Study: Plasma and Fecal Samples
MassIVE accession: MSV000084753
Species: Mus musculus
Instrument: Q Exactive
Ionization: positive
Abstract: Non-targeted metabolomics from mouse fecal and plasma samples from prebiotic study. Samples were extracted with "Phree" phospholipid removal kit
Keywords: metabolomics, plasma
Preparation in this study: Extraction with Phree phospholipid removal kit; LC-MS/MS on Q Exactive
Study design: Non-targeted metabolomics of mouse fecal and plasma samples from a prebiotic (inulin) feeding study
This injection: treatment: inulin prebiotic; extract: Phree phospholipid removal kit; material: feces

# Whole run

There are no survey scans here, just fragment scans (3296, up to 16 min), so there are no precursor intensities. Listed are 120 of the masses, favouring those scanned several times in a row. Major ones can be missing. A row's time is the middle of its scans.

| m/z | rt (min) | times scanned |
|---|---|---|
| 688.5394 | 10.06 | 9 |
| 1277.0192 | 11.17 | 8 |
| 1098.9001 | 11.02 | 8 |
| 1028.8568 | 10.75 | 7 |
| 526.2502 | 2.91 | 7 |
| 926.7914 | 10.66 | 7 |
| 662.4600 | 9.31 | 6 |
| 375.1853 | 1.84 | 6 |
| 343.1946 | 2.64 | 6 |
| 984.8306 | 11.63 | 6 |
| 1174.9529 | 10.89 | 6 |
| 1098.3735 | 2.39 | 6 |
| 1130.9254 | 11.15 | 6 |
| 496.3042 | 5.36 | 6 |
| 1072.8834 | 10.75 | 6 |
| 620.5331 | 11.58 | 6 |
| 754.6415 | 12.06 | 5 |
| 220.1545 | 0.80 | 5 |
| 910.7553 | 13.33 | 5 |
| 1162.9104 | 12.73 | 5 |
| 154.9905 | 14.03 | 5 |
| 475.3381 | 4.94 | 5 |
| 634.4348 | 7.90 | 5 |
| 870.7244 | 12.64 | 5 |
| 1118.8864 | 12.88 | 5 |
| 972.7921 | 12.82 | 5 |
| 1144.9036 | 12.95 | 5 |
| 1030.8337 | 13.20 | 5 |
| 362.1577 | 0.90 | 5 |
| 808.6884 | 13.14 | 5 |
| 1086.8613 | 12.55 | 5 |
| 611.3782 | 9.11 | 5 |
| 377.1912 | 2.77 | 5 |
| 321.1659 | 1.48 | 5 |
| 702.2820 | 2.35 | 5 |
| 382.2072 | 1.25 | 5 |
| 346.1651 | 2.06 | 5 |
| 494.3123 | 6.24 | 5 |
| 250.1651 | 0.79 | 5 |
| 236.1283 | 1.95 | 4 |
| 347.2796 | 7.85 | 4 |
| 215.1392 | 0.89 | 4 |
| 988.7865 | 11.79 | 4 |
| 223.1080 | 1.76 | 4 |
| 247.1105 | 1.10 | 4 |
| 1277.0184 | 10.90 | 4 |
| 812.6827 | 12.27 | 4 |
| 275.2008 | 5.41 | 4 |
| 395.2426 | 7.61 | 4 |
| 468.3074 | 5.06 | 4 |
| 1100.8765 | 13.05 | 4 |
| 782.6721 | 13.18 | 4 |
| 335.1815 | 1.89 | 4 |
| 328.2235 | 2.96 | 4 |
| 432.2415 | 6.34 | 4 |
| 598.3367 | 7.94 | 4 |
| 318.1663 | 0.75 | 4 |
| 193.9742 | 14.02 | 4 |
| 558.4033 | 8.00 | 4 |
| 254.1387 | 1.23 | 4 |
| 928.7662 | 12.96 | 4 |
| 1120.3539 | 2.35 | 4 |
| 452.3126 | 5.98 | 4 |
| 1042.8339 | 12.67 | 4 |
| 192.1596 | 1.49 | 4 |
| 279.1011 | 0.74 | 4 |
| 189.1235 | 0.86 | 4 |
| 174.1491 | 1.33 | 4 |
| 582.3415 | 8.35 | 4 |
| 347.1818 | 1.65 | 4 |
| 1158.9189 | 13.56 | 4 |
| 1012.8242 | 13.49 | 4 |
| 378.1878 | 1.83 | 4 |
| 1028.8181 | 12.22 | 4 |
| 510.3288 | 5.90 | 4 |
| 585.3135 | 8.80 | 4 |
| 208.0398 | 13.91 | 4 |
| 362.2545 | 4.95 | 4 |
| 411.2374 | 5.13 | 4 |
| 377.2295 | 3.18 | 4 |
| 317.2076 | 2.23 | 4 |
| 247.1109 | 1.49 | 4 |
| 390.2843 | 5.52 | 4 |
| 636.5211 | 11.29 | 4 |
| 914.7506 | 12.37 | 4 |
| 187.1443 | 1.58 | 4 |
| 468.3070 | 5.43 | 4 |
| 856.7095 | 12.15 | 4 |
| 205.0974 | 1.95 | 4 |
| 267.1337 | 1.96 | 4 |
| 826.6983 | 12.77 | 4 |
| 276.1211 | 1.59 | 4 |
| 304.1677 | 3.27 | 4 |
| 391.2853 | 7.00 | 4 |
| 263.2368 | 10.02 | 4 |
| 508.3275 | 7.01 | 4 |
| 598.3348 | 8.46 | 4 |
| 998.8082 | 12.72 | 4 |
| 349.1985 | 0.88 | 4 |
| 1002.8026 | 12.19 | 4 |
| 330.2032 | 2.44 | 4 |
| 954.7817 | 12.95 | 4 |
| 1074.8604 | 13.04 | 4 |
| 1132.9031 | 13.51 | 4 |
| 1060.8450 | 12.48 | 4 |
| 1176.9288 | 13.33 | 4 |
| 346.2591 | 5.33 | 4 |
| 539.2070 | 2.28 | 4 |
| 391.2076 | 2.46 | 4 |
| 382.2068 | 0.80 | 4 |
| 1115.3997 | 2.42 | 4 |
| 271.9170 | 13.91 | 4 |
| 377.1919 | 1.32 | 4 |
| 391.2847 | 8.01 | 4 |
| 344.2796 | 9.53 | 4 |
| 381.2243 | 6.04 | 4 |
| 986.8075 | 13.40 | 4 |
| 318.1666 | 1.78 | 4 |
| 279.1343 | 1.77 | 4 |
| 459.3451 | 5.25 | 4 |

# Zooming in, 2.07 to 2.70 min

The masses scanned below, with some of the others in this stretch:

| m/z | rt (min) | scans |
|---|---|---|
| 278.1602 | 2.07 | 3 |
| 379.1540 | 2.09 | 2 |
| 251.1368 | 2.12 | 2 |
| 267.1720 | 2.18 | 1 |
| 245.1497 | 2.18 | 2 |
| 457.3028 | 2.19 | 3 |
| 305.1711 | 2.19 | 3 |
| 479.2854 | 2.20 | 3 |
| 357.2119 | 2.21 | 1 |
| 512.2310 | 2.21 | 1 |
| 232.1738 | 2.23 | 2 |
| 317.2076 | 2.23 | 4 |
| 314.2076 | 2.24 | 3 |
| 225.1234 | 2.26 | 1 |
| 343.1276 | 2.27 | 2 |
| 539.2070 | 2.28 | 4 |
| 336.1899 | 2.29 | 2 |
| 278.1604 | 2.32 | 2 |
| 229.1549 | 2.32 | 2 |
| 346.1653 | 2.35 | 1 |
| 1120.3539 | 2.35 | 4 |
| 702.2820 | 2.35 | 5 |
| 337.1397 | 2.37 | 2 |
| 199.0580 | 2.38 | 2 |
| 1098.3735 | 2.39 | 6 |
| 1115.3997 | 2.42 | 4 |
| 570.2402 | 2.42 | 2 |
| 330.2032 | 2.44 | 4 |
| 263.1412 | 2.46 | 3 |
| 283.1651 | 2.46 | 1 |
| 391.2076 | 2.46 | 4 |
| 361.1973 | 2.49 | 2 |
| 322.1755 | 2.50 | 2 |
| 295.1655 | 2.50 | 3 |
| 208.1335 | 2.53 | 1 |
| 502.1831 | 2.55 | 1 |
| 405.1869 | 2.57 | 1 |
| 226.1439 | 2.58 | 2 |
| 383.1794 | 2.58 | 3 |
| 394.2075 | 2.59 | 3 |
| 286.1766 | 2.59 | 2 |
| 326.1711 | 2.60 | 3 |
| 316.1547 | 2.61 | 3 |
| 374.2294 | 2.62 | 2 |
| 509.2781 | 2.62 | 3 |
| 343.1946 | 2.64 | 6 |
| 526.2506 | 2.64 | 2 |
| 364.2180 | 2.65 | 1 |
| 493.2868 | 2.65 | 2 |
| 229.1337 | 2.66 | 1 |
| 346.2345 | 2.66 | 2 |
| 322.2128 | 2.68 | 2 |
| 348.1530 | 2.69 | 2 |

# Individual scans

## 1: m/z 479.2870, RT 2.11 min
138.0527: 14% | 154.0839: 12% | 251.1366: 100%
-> Ion formula probably C22H40N4NaO6+. A better scan would help confirm this. Estimated probability 0.81.
Peak assignments:
- m/z 154.0839 C6H13NNaO2+
- m/z 138.0527 C5H9NNaO2+

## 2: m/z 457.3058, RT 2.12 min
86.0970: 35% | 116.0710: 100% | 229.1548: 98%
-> The ion at 229.1548 would be the monomer if this is a proton-bound dimer. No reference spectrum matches. Ranked ion formulas (unconfirmed): C27H41N2O4+, score 0.76. The first would be C27H40N2O4 as [M+H]+. Under C27H41N2O4+: fragments: 229.1548 C11H21N2O3+, 116.0710 C5H10NO2+, 86.0970 C5H12N+.

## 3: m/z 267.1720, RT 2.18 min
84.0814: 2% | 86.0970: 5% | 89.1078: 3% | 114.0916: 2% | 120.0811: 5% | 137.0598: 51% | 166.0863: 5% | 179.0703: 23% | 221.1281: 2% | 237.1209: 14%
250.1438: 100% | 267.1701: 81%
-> Likely COc1cc(CCC(=O)NCCCCN)ccc1O (C14H22N2O3, [M+H]+). Estimated probability 0.71. Class: Phenols.
Peak assignments:
- m/z 267.1701 C14H23N2O3+ precursor
- m/z 250.1438 C14H20NO3+ (NH3 lost)
- m/z 179.0703 C10H11O3+ from *C(=O)CCc1ccc(O)c(OC)c1
- m/z 166.0863 C9H12NO2+ (C5H11NO lost)
- m/z 137.0598 C8H9O2+ from *Cc1ccc(O)c(OC)c1
- m/z 120.0811 C8H10N+ (C6H13NO3 lost)
- m/z 86.0970 C5H12N+ (C9H11NO3 lost)
Ranked candidates for C14H22N2O3 [M+H]+:
- 0.71 COc1cc(CCC(=O)NCCCCN)ccc1O
- 0.29 other

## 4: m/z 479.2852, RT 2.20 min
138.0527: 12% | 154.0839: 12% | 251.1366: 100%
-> The ion is C22H40N4NaO6+. Estimated probability 0.97. Class: Carboxylic acids and derivatives.
Peak assignments:
- m/z 154.0839 C6H13NNaO2+
- m/z 138.0527 C5H9NNaO2+

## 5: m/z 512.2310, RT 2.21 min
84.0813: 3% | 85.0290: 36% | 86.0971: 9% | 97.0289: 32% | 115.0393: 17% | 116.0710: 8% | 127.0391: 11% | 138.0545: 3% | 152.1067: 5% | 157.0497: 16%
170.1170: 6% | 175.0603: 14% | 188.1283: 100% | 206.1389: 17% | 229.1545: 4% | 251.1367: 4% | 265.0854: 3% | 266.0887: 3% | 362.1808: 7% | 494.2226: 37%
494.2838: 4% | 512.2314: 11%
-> Ion C21H38NO13+, likely [M+H]+ of C21H37NO13; structure open. Estimated probability 0.70.
Peak assignments:
- m/z 512.2314 C21H38NO13+ precursor
- m/z 494.2226 C21H36NO12+ (H2O lost)
- m/z 362.1808 C16H28NO8+ (C5H10O5 lost)
- m/z 206.1389 C9H20NO4+
- m/z 188.1283 C9H18NO3+
- m/z 175.0603 C7H11O5+
- m/z 170.1170 C9H16NO2+
- m/z 157.0497 C7H9O4+
- m/z 152.1067 C9H14NO+
- m/z 127.0391 C6H7O3+
- m/z 116.0710 C5H10NO2+
- m/z 115.0393 C5H7O3+
- m/z 97.0289 C5H5O2+
- m/z 86.0971 C5H12N+
- m/z 85.0290 C4H5O2+

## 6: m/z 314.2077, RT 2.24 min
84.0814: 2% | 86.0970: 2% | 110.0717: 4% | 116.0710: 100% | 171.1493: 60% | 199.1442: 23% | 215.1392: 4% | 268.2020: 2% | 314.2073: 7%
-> [M+H]+ of C15H27N3O4; a weak lead is Val-Val-Pro, CC(C)C(N)C(=O)NC(C(=O)N1CCCC1C(=O)O)C(C)C or something close to it. Estimated probability 0.68. Class: Carboxylic acids and derivatives.
Peak assignments:
- m/z 314.2073 C15H28N3O4+ precursor
- m/z 199.1442 C10H19N2O2+ (C5H9NO2 lost)
- m/z 171.1493 C9H19N2O+ (C6H9NO3 lost)
- m/z 116.0710 C5H10NO2+ (C10H18N2O2 lost)

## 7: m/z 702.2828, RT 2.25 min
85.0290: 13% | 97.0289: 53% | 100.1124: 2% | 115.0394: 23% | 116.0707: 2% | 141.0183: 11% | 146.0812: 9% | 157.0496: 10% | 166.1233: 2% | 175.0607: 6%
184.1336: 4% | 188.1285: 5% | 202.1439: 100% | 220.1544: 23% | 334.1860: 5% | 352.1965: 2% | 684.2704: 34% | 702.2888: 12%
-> Ion C28H48NO19+, likely [M+H]+ of C28H47NO19; structure open. Estimated probability 0.86. Class: Organooxygen compounds.
Peak assignments:
- m/z 702.2888 C28H48NO19+ precursor
- m/z 684.2704 C28H46NO18+ (H2O lost)
- m/z 334.1860 C15H28NO7+
- m/z 220.1544 C10H22NO4+
- m/z 202.1439 C10H20NO3+
- m/z 188.1285 C9H18NO3+
- m/z 175.0607 C7H11O5+
- m/z 157.0496 C7H9O4+
- m/z 146.0812 C6H12NO3+
- m/z 141.0183 C6H5O4+
- m/z 115.0394 C5H7O3+
- m/z 97.0289 C5H5O2+
- m/z 85.0290 C4H5O2+

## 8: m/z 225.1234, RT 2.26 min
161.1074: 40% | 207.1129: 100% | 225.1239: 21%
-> Ion C11H17N2O3+, likely [M+H]+ of C11H16N2O3; structure open. A better scan would help confirm this. Estimated probability 0.85.
Peak assignments:
- m/z 225.1239 C11H17N2O3+ precursor
- m/z 207.1129 C11H15N2O2+ (H2O lost)
- m/z 161.1074 C10H13N2+ (CH2O2 + H2O lost)

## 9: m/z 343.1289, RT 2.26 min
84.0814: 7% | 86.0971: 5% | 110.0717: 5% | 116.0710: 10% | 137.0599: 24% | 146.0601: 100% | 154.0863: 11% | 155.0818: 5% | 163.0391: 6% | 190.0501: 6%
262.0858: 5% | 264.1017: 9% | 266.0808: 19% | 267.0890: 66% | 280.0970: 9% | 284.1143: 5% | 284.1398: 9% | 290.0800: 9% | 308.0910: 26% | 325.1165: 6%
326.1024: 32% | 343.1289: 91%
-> Reads as calcium adduct ion (CaC12H26NO6Na+). Estimated probability 0.52.

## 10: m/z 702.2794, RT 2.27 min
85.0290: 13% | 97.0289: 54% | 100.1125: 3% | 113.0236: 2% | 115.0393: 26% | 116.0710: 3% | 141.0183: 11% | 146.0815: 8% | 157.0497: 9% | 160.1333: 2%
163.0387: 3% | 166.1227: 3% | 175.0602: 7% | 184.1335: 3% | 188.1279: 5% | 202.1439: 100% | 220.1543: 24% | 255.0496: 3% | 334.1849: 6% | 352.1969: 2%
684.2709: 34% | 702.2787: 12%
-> Ion C28H48NO19+, likely [M+H]+ of C28H47NO19; structure open. Estimated probability 0.86. Class: Organooxygen compounds.
Peak assignments:
- m/z 702.2787 C28H48NO19+ precursor
- m/z 684.2709 C28H46NO18+ (H2O lost)
- m/z 334.1849 C15H28NO7+
- m/z 220.1543 C10H22NO4+
- m/z 202.1439 C10H20NO3+
- m/z 188.1279 C9H18NO3+
- m/z 175.0602 C7H11O5+
- m/z 157.0497 C7H9O4+
- m/z 146.0815 C6H12NO3+
- m/z 141.0183 C6H5O4+
- m/z 115.0393 C5H7O3+
- m/z 97.0289 C5H5O2+
- m/z 85.0290 C4H5O2+

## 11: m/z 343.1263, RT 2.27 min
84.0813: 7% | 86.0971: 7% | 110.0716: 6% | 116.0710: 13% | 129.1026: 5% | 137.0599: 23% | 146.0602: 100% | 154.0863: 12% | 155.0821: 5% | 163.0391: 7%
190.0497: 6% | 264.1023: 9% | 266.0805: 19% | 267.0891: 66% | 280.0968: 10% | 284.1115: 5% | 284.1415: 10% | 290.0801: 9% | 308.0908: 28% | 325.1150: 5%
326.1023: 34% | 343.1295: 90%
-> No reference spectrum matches. Ranked ion formulas (unconfirmed): C16H20N2NaO5+, score 0.31. Mass differences fit H2O + NH3 to 308.0908. Low-mass fragments fit 116.0710 C5H10NO2+, 86.0971 C5H12N+, 84.0813 C5H10N+.

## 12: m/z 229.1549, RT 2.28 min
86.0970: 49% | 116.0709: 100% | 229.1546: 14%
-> [M+H]+ of C11H20N2O3; a weak lead is H-Ile-Pro-OH, CCC(C)C(N)C(=O)N1CCCC1C(=O)O or something close to it. Estimated probability 0.64. Class: Carboxylic acids and derivatives.
Peak assignments:
- m/z 229.1546 C11H21N2O3+ precursor
- m/z 116.0709 C5H10NO2+ (C6H11NO lost)
- m/z 86.0970 C5H12N+ (C6H9NO3 lost)
Ranked candidates for C11H20N2O3 [M+H]+:
- 0.41 H-Ile-Pro-OH, CCC(C)C(N)C(=O)N1CCCC1C(=O)O
- 0.25 Leucylproline, CC(C)CC(N)C(=O)N1CCCC1C(=O)O
- 0.34 other

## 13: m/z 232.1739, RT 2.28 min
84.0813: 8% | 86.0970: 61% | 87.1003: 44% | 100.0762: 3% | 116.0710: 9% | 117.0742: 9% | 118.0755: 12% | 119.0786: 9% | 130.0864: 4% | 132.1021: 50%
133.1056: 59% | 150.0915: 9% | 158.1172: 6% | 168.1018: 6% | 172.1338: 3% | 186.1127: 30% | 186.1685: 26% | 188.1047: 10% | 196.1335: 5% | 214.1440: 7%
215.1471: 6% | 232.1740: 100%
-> Ion C11H23N2O3+, likely [M+H]+ of C11H22N2O3; structure open. Estimated probability 0.93. Class: Carboxylic acids and derivatives. What was isolated is the M+1 isotope of that ion.

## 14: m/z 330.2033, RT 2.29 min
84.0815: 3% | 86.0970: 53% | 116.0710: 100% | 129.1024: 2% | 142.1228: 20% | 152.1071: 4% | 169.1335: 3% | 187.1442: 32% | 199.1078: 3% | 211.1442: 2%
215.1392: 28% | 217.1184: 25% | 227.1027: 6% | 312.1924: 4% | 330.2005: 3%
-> [M+H]+ of C15H27N3O5; a weak lead is Ile-Thr-Pro, CCC(C)C(N)C(=O)NC(C(=O)N1CCCC1C(=O)O)C(C)O or something close to it. Estimated probability 0.53. Class: Carboxylic acids and derivatives.
Peak assignments:
- m/z 330.2005 C15H28N3O5+ precursor
- m/z 227.1027 C10H15N2O4+ (C5H13NO lost)
- m/z 217.1184 C9H17N2O4+ (C6H11NO lost)
- m/z 215.1392 C10H19N2O3+ (C5H9NO2 lost)
- m/z 187.1442 C9H19N2O2+ (C6H9NO3 lost)
- m/z 152.1071 C9H14NO+ (C6H14N2O4 lost)
- m/z 142.1228 C8H16NO+ (C7H12N2O4 lost)
- m/z 116.0710 C5H10NO2+
- m/z 86.0970 C5H12N+
Ranked candidates for C15H27N3O5 [M+H]+:
- 0.25 Ile-Thr-Pro, CCC(C)C(N)C(=O)NC(C(=O)N1CCCC1C(=O)O)C(C)O
- 0.13 Leu-Thr-Pro, CC(C)CC(N)C(=O)NC(C(=O)N1CCCC1C(=O)O)C(C)O
- 0.62 other

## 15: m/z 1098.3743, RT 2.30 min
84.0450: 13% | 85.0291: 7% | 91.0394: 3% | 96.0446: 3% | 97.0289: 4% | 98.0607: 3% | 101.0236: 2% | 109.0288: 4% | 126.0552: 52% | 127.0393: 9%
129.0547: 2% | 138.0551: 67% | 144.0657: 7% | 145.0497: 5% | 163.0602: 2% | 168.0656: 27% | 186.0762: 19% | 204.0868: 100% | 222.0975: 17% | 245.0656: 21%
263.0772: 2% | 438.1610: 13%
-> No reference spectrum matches. No confident formula. Low-mass fragments fit 144.0657 C6H10NO3+, 127.0393 C6H7O3+, 126.0552 C6H8NO2+, 85.0291 C4H5O2+, 84.0450 C4H6NO+.

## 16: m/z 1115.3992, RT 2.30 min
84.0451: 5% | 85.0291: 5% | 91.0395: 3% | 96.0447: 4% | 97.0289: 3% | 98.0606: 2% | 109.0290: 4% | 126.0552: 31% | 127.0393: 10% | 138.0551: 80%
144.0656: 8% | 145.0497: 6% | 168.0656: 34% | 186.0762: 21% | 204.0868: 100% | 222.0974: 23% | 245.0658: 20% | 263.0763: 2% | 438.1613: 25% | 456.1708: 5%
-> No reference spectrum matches. No confident formula. Low-mass fragments fit 144.0656 C6H10NO3+, 127.0393 C6H7O3+, 85.0291 C4H5O2+, 84.0451 C4H6NO+.

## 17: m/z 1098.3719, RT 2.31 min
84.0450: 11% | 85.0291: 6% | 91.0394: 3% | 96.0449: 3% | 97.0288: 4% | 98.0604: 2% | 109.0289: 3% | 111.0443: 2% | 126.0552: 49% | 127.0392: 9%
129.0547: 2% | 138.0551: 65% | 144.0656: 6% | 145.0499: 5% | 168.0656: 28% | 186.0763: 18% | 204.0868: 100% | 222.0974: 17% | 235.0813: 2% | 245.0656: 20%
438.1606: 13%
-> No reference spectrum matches. No confident formula. Low-mass fragments fit 144.0656 C6H10NO3+, 127.0392 C6H7O3+, 126.0552 C6H8NO2+, 85.0291 C4H5O2+, 84.0450 C4H6NO+.

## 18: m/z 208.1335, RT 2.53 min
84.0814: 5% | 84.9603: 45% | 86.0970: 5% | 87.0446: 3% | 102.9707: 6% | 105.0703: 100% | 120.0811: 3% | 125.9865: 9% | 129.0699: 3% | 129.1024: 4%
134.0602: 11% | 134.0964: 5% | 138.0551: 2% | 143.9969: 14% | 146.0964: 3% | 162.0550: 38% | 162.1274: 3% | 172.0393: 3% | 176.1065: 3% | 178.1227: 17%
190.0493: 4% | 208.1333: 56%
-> Ion formula probably C12H18NO2+. Estimated probability 0.74.
Peak assignments:
- m/z 208.1333 C12H18NO2+ precursor
- m/z 178.1227 C11H16NO+ (CH2O lost)
- m/z 134.0964 C9H12N+ (C3H6O2 lost)
- m/z 134.0602 C8H8NO+ (C4H10O lost)
- m/z 105.0703 C8H9+ (C4H9NO2 lost)
- m/z 86.0970 C5H12N+ (C7H6O2 lost)
- m/z 84.0814 C5H10N+ (C7H8O2 lost)

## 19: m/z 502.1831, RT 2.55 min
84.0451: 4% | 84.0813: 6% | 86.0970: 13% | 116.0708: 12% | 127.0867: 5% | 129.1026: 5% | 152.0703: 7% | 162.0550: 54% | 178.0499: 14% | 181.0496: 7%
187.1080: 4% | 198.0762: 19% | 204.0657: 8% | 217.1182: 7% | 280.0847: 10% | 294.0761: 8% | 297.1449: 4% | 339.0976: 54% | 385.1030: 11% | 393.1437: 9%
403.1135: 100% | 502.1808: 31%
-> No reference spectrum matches. No confident formula. Low-mass fragments fit 116.0708 C5H10NO2+, 86.0970 C5H12N+, 84.0813 C5H10N+.

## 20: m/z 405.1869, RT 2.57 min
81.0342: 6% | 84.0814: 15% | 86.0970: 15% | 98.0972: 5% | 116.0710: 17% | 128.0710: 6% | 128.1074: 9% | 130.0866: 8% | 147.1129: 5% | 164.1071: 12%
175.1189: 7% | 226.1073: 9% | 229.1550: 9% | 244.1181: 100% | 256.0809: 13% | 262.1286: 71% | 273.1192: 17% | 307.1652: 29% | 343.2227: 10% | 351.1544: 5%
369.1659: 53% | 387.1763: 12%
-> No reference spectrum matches. Ranked ion formulas (unconfirmed): C17H29N2O9+, score 0.78. The first would be C17H28N2O9 as [M+H]+. Under C17H29N2O9+: fragments: 387.1763 C17H27N2O8+, 369.1659 C17H25N2O7+, 351.1544 C17H23N2O6+, 307.1652 C16H23N2O4+, 273.1192 C9H21O9+, 262.1286 C11H20NO6+, 256.0809 C11H14NO6+, 244.1181 C11H18NO5+, 229.1550 C11H21N2O3+, 226.1073 C11H16NO4+, 164.1071 C10H14NO+, 147.1129 C6H15N2O2+, 130.0866 C6H12NO2+, 128.1074 C7H14NO+, 128.0710 C6H10NO2+, 116.0710 C5H10NO2+, 98.0972 C6H12N+, 86.0970 C5H12N+, 84.0814 C5H10N+, 81.0342 C5H5O+. Mass differences fit H2O to 387.1763, 2 H2O to 369.1659.

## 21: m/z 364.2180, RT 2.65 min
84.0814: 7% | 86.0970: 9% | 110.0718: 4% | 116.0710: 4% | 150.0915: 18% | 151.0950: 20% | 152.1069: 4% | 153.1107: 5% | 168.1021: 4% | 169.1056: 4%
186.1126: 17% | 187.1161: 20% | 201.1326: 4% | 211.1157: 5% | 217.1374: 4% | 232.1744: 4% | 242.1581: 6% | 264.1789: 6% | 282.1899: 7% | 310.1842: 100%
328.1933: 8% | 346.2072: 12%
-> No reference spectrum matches. No confident formula. Mass differences fit H2O to 346.2072. Low-mass fragments fit 86.0970 C5H12N+, 84.0814 C5H10N+.

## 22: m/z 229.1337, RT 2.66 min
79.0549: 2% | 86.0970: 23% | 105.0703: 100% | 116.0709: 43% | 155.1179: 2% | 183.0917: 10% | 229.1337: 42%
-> Ion formula probably C14H17N2O+. Estimated probability 0.59.
Peak assignments:
- m/z 229.1337 C14H17N2O+ precursor
- m/z 183.0917 C12H11N2+ (C2H6O lost)
- m/z 105.0703 C8H9+ (C6H8N2O lost)
- m/z 86.0970 C5H12N+ (C9H5NO lost)

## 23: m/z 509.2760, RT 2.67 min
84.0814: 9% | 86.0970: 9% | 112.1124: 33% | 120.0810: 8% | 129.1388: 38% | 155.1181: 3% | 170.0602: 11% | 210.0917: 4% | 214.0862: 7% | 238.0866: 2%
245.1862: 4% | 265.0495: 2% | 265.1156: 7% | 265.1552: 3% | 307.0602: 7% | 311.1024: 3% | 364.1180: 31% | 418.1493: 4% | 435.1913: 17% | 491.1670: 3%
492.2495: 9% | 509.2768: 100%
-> Ion C28H37N4O5+, likely [M+H]+ of C28H36N4O5; structure open. A better scan would help confirm this. Estimated probability 0.91.
Peak assignments:
- m/z 509.2768 C28H37N4O5+ precursor
- m/z 492.2495 C28H34N3O5+ (NH3 lost)
- m/z 435.1913 C25H27N2O5+ (C3H10N2 lost)
- m/z 364.1180 C21H18NO5+ (C7H19N3 lost)
- m/z 311.1024 C17H15N2O4+ (C11H22N2O lost)
- m/z 307.0602 C18H11O5+
- m/z 265.1552 C14H21N2O3+
- m/z 265.0495 C16H9O4+
- m/z 245.1862 C12H25N2O3+
- m/z 238.0866 C15H12NO2+
- m/z 214.0862 C13H12NO2+
- m/z 210.0917 C14H12NO+
- m/z 170.0602 C11H8NO+
- m/z 155.1181 C8H15N2O+
- m/z 129.1388 C7H17N2+
- m/z 120.0810 C8H10N+
- m/z 112.1124 C7H14N+
- m/z 86.0970 C5H12N+
- m/z 84.0814 C5H10N+

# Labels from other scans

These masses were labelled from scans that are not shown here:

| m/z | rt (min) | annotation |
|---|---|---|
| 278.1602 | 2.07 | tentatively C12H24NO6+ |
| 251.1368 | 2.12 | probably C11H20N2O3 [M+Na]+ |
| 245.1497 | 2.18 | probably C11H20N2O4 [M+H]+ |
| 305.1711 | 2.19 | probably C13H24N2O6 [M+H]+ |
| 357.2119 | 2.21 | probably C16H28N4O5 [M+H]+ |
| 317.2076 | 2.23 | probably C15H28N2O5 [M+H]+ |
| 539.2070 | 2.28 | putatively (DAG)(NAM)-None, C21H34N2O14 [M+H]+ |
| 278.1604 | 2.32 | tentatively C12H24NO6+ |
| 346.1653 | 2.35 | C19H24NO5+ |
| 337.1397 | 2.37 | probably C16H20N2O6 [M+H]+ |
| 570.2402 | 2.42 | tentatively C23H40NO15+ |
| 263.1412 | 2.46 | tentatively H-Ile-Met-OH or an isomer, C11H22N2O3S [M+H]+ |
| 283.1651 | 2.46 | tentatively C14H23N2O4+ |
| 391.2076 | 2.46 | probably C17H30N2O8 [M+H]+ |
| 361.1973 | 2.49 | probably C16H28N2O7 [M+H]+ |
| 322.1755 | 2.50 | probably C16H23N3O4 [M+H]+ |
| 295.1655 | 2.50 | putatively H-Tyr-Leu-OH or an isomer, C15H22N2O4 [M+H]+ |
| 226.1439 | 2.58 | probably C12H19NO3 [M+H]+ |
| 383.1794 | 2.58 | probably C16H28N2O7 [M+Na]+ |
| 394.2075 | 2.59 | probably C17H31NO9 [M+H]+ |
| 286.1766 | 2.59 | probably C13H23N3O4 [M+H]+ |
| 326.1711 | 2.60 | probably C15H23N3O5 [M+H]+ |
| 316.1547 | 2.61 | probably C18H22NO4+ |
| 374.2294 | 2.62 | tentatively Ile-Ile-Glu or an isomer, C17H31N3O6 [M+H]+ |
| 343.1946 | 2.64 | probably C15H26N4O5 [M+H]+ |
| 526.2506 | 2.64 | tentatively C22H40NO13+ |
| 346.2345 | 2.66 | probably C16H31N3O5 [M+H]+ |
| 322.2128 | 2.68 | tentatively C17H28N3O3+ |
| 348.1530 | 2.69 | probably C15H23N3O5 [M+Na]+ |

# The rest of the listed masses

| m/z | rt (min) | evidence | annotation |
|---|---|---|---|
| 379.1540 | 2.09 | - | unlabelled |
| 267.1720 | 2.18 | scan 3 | likely COc1cc(CCC(=O)NCCCCN)ccc1O, C14H22N2O3 [M+H]+ |
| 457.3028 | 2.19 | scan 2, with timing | probably [2M+H]+ of the molecule that gives 251.1368 (C11H20N2O3) |
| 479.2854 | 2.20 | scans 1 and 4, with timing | probably [2M+Na]+ of the molecule that gives 251.1368 (C11H20N2O3) |
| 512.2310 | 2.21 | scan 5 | probably C21H37NO13 [M+H]+ |
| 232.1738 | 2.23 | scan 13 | perhaps an isotope peak of C11H23N2O3+ |
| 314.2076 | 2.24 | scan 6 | tentatively Val-Val-Pro or an isomer, C15H27N3O4 [M+H]+ |
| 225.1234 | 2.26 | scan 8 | probably C11H16N2O3 [M+H]+ |
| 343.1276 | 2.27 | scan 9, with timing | probably [M+K]+ of the molecule that gives 305.1711 (C13H24N2O6) |
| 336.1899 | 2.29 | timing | probably [M+Na]+ of the molecule that gives 314.2076 (tentatively Val-Val-Pro or an isomer) |
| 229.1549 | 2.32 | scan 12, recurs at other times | tentatively H-Ile-Pro-OH or an isomer, C11H20N2O3 [M+H]+ (perhaps background, or a peak's tail) |
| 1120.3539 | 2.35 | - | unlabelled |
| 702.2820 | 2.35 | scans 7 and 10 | probably C28H47NO19 [M+H]+ |
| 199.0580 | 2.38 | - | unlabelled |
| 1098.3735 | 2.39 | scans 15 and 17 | unlabelled |
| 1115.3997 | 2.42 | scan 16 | unlabelled |
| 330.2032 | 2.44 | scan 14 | tentatively Ile-Thr-Pro or an isomer, C15H27N3O5 [M+H]+ |
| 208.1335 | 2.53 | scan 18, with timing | probably [M+H-H2O]+ of the molecule that gives 226.1439 (C12H19NO3) |
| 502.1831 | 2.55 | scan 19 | unlabelled |
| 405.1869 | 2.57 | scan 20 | unlabelled |
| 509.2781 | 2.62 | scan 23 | probably C28H36N4O5 [M+H]+ |
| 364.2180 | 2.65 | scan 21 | unlabelled |
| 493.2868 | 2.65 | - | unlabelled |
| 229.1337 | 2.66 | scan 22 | tentatively C14H17N2O+ |

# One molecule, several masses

- At 2.12 min, 3 masses probably come from one molecule, C11H20N2O3: 251.1368 [M+Na]+, 457.3028 [2M+H]+ and 479.2854 [2M+Na]+.
- At 2.19 min, 2 masses probably come from one molecule, C13H24N2O6: 305.1711 [M+H]+ and 343.1276 [M+K]+.
- At 2.24 min, 2 masses probably come from one molecule, tentatively Val-Val-Pro or an isomer (C15H27N3O4): 314.2076 [M+H]+ and 336.1899 [M+Na]+.
- At 2.58 min, 2 masses probably come from one molecule, C12H19NO3: 226.1439 [M+H]+ and 208.1335 [M+H-H2O]+.